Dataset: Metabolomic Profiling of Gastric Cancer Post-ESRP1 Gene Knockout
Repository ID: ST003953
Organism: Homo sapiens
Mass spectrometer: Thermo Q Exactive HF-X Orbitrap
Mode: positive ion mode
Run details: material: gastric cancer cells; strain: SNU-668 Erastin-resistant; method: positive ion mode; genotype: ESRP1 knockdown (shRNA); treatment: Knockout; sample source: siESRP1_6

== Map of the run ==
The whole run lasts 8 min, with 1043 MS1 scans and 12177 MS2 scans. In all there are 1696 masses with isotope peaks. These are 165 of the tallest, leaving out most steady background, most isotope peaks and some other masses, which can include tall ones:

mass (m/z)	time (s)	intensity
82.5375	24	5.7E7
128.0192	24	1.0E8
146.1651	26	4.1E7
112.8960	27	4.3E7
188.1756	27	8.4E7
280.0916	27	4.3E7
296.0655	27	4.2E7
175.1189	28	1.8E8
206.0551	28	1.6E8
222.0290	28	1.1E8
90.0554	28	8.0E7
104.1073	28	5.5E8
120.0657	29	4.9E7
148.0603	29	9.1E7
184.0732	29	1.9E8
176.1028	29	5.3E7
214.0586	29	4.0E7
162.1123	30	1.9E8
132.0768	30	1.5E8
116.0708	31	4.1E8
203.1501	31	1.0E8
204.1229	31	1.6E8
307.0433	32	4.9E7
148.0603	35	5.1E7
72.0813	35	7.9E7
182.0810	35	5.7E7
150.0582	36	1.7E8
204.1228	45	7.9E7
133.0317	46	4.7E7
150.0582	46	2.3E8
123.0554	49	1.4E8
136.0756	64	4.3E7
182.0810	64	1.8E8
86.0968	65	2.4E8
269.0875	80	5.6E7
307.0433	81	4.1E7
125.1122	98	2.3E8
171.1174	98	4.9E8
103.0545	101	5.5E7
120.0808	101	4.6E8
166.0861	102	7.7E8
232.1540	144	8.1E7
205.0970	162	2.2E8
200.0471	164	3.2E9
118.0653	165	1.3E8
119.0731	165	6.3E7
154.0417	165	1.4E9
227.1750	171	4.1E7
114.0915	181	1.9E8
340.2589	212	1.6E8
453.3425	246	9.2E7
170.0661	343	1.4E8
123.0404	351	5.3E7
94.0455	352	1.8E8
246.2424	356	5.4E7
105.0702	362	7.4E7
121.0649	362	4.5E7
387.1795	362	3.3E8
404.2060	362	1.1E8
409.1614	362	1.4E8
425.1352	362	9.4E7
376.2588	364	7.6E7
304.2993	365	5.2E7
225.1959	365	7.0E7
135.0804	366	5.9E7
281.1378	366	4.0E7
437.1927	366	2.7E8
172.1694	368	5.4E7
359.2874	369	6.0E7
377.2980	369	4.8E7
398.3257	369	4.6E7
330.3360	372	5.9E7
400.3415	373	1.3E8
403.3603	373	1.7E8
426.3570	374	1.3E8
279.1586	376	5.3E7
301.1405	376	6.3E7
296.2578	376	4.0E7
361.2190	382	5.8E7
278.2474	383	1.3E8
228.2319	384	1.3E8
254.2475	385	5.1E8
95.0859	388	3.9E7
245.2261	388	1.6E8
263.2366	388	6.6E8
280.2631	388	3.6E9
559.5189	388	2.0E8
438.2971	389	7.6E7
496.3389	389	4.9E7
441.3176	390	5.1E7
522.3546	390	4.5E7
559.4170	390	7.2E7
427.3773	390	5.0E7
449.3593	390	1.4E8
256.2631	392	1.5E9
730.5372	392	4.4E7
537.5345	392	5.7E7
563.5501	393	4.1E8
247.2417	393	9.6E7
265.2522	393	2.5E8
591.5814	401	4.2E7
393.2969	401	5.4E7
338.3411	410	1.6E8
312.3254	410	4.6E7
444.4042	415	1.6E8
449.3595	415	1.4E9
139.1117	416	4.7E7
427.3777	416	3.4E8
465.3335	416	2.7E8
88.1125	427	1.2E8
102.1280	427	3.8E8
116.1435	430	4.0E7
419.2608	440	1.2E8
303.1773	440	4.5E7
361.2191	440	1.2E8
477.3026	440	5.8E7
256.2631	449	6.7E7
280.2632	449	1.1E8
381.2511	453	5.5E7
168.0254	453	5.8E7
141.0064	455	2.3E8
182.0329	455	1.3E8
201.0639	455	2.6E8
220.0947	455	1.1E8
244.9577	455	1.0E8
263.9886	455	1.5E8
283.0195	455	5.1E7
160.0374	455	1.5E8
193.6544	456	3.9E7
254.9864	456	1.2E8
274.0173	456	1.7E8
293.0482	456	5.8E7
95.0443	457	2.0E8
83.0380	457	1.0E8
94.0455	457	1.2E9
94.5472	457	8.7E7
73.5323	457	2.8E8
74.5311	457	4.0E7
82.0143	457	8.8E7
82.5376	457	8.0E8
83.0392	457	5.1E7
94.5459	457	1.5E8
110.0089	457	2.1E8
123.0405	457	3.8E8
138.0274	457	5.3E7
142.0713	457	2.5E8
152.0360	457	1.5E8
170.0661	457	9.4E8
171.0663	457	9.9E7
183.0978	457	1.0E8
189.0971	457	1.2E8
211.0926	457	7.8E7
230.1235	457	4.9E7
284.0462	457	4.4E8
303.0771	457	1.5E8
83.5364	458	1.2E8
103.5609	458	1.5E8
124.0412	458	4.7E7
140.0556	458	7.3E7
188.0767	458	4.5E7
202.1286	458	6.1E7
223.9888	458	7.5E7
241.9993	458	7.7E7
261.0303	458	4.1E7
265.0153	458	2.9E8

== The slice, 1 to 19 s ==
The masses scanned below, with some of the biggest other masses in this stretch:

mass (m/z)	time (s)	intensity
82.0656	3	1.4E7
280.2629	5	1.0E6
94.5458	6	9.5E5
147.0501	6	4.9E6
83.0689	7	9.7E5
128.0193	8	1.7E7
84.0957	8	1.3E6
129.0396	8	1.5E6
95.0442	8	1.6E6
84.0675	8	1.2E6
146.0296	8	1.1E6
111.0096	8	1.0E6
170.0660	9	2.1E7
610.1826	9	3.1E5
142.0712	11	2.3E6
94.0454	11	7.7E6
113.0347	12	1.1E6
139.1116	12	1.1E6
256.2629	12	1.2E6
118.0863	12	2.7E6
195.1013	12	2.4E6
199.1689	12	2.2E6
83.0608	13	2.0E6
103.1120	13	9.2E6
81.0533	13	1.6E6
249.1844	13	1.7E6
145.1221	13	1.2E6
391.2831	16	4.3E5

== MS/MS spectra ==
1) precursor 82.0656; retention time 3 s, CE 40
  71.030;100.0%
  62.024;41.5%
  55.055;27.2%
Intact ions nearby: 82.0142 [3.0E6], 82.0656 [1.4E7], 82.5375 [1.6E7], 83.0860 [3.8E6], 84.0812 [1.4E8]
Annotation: Low-mass fragments fit 55.055 C4H7+. No formula scored well. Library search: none. The spectrum may be mixed.

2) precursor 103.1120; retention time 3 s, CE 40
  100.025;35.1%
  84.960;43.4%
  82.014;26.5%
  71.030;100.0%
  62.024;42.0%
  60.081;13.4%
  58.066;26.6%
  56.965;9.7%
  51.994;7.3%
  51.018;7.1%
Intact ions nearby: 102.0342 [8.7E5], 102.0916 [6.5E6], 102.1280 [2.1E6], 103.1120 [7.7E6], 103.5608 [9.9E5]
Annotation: Low-mass fragments fit 60.081 C3H10N+, 58.066 C3H8N+. No formula scored well. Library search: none.

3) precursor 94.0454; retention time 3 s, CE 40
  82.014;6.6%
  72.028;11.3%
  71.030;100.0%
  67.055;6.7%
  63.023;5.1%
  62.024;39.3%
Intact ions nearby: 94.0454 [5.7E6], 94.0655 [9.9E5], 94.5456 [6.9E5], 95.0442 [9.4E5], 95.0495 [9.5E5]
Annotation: No formula scored well. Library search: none.

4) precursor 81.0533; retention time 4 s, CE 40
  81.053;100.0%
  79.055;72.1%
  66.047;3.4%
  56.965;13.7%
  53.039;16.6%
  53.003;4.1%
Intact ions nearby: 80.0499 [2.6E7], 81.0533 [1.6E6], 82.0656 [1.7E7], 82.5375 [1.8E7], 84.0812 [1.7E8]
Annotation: No formula scored well. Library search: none. The spectrum may be mixed.

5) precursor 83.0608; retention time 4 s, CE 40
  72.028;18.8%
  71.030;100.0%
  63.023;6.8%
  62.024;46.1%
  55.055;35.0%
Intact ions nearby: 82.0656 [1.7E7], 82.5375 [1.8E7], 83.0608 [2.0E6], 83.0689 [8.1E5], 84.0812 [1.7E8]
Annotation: Low-mass fragments fit 55.055 C4H7+. No formula scored well. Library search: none. The spectrum may be mixed.

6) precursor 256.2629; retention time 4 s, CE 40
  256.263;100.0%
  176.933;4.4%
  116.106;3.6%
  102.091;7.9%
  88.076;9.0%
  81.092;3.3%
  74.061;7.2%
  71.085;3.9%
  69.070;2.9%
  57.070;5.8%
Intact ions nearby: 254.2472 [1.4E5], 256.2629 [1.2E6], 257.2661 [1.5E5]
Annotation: Likely Palmitamide, CCCCCCCCCCCCCCCC(N)=O or a close isomer (C16H33NO, [M+H]+). Likely class: Fatty Acyls.
Annotated peaks:
- 57.070: C4H9+
- 69.070: C5H9+
- 71.085: C5H11+
- 74.061: C3H8NO+
- 88.076: C4H10NO+
- 102.091: C5H12NO+
- 116.106: C6H14NO+
- 256.263: C16H34NO+ precursor

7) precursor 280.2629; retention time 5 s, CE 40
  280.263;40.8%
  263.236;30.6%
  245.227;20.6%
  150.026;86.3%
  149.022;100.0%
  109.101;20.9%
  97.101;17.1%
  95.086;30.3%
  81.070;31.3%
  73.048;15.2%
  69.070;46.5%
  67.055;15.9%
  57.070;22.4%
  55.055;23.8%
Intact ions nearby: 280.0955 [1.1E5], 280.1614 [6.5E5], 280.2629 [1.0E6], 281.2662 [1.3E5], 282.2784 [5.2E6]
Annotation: The ion is C18H34NO+.

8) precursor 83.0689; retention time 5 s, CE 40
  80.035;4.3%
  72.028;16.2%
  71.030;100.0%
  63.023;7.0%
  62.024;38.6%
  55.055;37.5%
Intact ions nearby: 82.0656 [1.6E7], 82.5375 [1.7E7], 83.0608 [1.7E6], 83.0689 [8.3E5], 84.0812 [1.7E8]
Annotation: No formula scored well. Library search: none. The spectrum may be mixed.

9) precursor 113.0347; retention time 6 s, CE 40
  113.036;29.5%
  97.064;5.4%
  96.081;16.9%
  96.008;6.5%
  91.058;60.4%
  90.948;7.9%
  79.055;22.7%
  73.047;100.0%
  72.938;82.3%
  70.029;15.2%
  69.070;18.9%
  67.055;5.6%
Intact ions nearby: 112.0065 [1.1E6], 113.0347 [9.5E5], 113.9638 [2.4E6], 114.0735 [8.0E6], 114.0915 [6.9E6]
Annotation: Best ion formula, uncertain: C4H5N2O2+. Some main peaks are unassigned, so the spectrum may be mixed. The spectrum may be mixed.

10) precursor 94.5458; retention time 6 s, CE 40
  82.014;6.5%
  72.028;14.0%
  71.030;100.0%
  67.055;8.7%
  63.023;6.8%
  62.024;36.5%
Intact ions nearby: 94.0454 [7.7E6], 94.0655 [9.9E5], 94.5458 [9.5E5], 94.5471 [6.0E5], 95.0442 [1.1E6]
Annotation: No formula scored well. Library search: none. The spectrum may be mixed.

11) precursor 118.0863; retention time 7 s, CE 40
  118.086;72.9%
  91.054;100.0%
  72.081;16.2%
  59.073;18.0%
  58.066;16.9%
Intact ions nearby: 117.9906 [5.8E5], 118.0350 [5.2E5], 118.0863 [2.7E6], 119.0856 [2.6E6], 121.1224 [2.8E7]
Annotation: The ion is C5H12NO2+.

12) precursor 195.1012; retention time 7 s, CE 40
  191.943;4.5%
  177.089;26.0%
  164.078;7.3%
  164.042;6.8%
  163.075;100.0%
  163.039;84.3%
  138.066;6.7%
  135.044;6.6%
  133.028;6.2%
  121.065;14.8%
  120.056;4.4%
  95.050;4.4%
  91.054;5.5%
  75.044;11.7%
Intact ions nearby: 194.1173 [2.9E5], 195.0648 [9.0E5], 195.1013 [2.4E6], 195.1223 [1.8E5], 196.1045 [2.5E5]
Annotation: Ion C11H15O3+, likely [M+H]+ of C11H14O3; structure open.
Candidates for C11H14O3 [M+H]+, with the chance of each:
- 3,3-dimethoxy-1-phenylpropan-1-one, COC(CC(=O)c1ccccc1)OC: 0.11
- 1-[3-(dimethoxymethyl)phenyl]ethanone, COC(OC)c1cccc(C(C)=O)c1: 0.05
- 1-[4-(dimethoxymethyl)phenyl]ethanone, COC(OC)c1ccc(C(C)=O)cc1: 0.03
- something else: 0.81
Annotated peaks:
- 75.044: C3H7O2+
- 91.054: C7H7+
- 95.050: C6H7O+
- 121.065: C8H9O+ loss of C3H6O2
- 133.028: C8H5O2+
- 135.044: C8H7O2+ loss of C3H8O
- 163.075: C10H11O2+ loss of CH4O

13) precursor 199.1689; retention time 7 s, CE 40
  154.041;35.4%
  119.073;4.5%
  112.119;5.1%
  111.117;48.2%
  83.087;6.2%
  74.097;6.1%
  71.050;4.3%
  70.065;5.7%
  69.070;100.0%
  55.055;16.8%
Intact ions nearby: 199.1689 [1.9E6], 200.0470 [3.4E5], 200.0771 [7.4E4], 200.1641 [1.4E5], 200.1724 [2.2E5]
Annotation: Ion C12H23O2+, likely [M+H]+ of C12H22O2; structure open.
Annotated peaks:
- 55.055: C4H7+
- 69.070: C5H9+
- 71.050: C4H7O+
- 111.117: C8H15+ loss of C4H8O2

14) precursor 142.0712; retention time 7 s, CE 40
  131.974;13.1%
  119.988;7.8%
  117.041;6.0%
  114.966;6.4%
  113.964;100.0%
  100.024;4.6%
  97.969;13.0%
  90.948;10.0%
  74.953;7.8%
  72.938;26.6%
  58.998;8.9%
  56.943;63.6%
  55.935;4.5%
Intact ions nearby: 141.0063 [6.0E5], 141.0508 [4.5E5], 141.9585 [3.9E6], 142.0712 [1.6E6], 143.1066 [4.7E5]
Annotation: Reads as inorganic or metal-containing ion. The spectrum may be mixed.

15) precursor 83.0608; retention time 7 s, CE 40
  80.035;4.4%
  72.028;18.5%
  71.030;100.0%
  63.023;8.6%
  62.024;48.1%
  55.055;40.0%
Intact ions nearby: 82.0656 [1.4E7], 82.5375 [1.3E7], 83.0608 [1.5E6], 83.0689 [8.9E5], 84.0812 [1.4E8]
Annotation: Low-mass fragments fit 55.055 C4H7+. No formula scored well. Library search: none. The spectrum may be mixed.

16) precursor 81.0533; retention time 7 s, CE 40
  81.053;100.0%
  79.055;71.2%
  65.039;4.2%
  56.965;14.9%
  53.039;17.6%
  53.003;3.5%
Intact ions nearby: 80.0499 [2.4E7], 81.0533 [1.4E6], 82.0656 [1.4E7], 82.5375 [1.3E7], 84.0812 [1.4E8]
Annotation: No formula scored well. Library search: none. The spectrum may be mixed.

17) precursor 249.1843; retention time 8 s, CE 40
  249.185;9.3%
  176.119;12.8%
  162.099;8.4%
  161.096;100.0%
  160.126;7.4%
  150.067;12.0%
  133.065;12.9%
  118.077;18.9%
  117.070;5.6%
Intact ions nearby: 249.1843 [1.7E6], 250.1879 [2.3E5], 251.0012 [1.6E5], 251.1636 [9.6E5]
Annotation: Ion C16H25O2+, likely [M+H]+ of C16H24O2; structure open.
Annotated peaks:
- 117.070: C9H9+
- 118.077: C9H10+•
- 133.065: C9H9O+
- 150.067: C9H10O2+•
- 161.096: C11H13O+ loss of C5H12O
- 176.119: C12H16O+•
- 249.185: C16H25O2+ precursor

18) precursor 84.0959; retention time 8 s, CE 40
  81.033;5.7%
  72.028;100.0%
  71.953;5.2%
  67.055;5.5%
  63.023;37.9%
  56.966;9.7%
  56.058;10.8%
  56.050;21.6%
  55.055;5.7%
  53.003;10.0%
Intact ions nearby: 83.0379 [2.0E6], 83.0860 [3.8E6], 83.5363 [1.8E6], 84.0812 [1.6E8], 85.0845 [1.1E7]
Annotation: No formula scored well. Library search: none. The spectrum may be mixed.

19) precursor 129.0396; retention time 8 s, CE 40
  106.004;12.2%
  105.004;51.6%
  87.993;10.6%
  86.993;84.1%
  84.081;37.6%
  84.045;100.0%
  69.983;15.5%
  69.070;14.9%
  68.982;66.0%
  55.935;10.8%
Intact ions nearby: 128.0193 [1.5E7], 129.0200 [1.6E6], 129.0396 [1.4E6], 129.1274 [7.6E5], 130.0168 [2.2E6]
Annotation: Reads as magnesium adduct ion (MgC4H9O3+). The spectrum may be mixed.

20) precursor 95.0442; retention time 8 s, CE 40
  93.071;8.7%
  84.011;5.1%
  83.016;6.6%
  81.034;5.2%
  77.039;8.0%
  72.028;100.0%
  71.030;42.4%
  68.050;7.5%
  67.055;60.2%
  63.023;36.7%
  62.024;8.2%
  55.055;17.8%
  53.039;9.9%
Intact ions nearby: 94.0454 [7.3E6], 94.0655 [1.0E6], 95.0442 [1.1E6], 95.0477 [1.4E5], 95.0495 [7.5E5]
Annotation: No formula scored well. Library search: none. The spectrum may be mixed.

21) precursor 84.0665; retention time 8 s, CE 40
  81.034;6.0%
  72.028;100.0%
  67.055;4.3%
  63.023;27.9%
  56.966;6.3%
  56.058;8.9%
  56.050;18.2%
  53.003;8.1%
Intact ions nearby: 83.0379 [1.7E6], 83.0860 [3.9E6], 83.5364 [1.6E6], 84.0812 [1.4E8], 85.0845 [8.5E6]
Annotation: No formula scored well. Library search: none. The spectrum may be mixed.

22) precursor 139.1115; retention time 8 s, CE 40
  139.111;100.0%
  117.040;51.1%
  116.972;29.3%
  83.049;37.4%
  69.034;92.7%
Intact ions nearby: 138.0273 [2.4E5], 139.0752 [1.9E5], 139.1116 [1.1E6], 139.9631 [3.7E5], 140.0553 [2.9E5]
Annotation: Ion C9H15O+, likely [M+H]+ of C9H14O; structure open.
Candidates for C9H14O [M+H]+, with the chance of each:
- Isophorone, CC1=CC(=O)CC(C)(C)C1: 0.40
- 3,5,6-trimethylcyclohex-2-en-1-one, CC1=CC(=O)C(C)C(C)C1: 0.08
- something else: 0.52
Annotated peaks:
- 69.034: C4H5O+ loss of C5H10
- 83.049: C5H7O+ loss of C4H8
- 139.111: C9H15O+ precursor

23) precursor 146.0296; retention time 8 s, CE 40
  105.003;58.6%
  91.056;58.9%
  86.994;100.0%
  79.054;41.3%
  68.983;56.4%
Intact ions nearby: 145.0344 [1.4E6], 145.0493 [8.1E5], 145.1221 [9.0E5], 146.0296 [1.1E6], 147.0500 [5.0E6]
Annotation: Reads as magnesium adduct ion (MgC3H8NO4+).

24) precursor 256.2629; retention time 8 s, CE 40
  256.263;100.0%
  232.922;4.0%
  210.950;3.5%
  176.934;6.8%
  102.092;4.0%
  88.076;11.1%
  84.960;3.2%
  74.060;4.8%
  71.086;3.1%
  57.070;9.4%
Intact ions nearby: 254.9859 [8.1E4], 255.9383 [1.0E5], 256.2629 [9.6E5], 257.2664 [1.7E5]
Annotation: [M+H]+ of C16H33NO; a weak lead is Palmitamide, CCCCCCCCCCCCCCCC(N)=O or something close to it.
Annotated peaks:
- 57.070: C4H9+
- 71.086: C5H11+
- 74.060: C3H8NO+
- 88.076: C4H10NO+
- 102.092: C5H12NO+
- 256.263: C16H34NO+ precursor

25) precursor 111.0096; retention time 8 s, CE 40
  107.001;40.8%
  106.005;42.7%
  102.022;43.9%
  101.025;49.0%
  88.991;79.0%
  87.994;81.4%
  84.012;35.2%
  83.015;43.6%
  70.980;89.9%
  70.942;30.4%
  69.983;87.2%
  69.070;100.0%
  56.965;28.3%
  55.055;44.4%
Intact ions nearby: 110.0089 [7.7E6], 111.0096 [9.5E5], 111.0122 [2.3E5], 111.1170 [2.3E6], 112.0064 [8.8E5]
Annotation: Mass differences fit CO to 83.015. No formula scored well. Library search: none. The spectrum may be mixed.

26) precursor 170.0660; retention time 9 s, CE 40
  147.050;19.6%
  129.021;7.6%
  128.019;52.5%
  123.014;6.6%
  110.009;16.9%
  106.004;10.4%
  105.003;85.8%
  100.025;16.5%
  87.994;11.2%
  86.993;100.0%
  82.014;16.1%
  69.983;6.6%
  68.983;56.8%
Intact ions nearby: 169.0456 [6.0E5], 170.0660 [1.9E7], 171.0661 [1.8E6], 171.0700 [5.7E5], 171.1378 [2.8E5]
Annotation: Reads as magnesium adduct ion (MgC6H12NO3+).

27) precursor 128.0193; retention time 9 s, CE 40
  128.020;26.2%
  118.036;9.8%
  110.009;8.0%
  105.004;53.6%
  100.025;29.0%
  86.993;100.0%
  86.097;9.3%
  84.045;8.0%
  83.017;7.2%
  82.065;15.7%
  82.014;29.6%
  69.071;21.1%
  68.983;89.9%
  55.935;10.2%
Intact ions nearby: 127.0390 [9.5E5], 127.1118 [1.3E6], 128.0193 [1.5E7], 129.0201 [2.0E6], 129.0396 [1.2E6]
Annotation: Reads as magnesium adduct ion (MgC3H6NO3+).

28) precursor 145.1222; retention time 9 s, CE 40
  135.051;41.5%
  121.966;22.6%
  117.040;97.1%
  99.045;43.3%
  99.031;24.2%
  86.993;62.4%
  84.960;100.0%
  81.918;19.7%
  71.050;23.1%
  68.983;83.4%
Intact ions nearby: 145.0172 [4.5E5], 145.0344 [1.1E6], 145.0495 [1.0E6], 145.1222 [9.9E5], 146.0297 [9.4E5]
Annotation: Ion C8H17O2+, likely [M+H]+ of C8H16O2; structure open. Some main peaks are unassigned, so the spectrum may be mixed. The spectrum may be mixed.

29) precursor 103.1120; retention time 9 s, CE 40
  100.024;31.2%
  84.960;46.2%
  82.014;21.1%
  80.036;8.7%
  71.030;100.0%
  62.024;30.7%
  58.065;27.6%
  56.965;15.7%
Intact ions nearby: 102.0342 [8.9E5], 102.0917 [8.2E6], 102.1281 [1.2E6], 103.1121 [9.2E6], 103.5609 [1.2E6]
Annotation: Best ion formula, uncertain: C6H15O+. Another ion of the same compound would help confirm this. Some main peaks are unassigned, so the spectrum may be mixed.

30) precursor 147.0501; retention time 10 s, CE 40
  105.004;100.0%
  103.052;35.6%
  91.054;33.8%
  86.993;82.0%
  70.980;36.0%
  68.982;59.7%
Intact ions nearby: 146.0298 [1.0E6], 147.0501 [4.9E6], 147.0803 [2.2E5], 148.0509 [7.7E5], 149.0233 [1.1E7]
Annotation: Reads as magnesium adduct ion (MgC4H11O4+). This scan alone may not settle the call.

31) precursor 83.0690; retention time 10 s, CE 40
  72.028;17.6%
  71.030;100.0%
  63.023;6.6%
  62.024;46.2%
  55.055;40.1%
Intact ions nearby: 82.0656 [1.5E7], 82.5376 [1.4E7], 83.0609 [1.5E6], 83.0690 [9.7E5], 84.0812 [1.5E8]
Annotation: No formula scored well. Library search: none. The spectrum may be mixed.

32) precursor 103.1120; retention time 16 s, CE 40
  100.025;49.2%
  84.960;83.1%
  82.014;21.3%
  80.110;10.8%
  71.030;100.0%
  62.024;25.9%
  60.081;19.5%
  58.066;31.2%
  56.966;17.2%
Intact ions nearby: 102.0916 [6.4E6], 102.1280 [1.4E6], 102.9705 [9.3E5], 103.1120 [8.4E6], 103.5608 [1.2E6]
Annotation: Best ion formula, uncertain: C6H15O+. Another ion of the same compound would help confirm this. Some main peaks are unassigned, so the spectrum may be mixed.

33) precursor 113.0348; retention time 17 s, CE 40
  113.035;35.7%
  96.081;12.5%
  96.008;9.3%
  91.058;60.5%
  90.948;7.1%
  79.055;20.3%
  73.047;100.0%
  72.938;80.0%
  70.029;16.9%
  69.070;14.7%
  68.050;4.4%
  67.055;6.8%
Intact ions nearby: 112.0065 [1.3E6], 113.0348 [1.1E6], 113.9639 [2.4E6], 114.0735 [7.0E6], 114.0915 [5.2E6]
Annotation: Best ion formula, uncertain: C4H5N2O2+. Some main peaks are unassigned, so the spectrum may be mixed. The spectrum may be mixed.

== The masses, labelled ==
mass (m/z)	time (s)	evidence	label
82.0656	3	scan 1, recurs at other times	not assigned (perhaps background, or a peak's tail)
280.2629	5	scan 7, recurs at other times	probably C18H34NO+ (perhaps background, or a peak's tail)
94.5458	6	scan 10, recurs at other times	not assigned (perhaps background, or a peak's tail)
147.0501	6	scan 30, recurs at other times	probably a magnesium adduct ion (perhaps background, or a peak's tail)
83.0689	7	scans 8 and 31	not assigned
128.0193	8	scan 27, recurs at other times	probably a magnesium adduct ion (perhaps background, or a peak's tail)
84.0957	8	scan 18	not assigned
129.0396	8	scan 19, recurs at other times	probably a magnesium adduct ion (perhaps background, or a peak's tail)
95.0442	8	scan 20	not assigned
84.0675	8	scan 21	not assigned
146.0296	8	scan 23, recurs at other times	probably a magnesium adduct ion (perhaps background, or a peak's tail)
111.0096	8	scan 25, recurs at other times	not assigned (perhaps background, or a peak's tail)
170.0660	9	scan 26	probably a magnesium adduct ion
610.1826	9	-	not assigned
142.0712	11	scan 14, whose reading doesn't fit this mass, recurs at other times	not assigned (perhaps background, or a peak's tail)
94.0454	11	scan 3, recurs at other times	not assigned (perhaps background, or a peak's tail)
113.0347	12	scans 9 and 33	tentatively C4H5N2O2+ (the spectrum may be mixed)
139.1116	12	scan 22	probably C9H14O [M+H]+
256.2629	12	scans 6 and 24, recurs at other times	likely Palmitamide or an isomer, C16H33NO [M+H]+, usually a lab contaminant (perhaps background, or a peak's tail)
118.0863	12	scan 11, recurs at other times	probably C5H12NO2+ (perhaps background, or a peak's tail)
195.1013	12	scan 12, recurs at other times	probably C11H14O3 [M+H]+ (perhaps background, or a peak's tail)
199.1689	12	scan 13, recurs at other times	probably C12H22O2 [M+H]+ (perhaps background, or a peak's tail)
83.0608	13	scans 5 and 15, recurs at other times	not assigned (perhaps background, or a peak's tail)
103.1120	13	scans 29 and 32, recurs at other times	tentatively C6H15O+ (the spectrum may be mixed) (perhaps background, or a peak's tail)
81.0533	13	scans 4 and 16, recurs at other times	not assigned (perhaps background, or a peak's tail)
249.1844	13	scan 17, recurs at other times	probably C16H24O2 [M+H]+ (perhaps background, or a peak's tail)
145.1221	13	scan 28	probably C8H16O2 [M+H]+ (the spectrum may be mixed)
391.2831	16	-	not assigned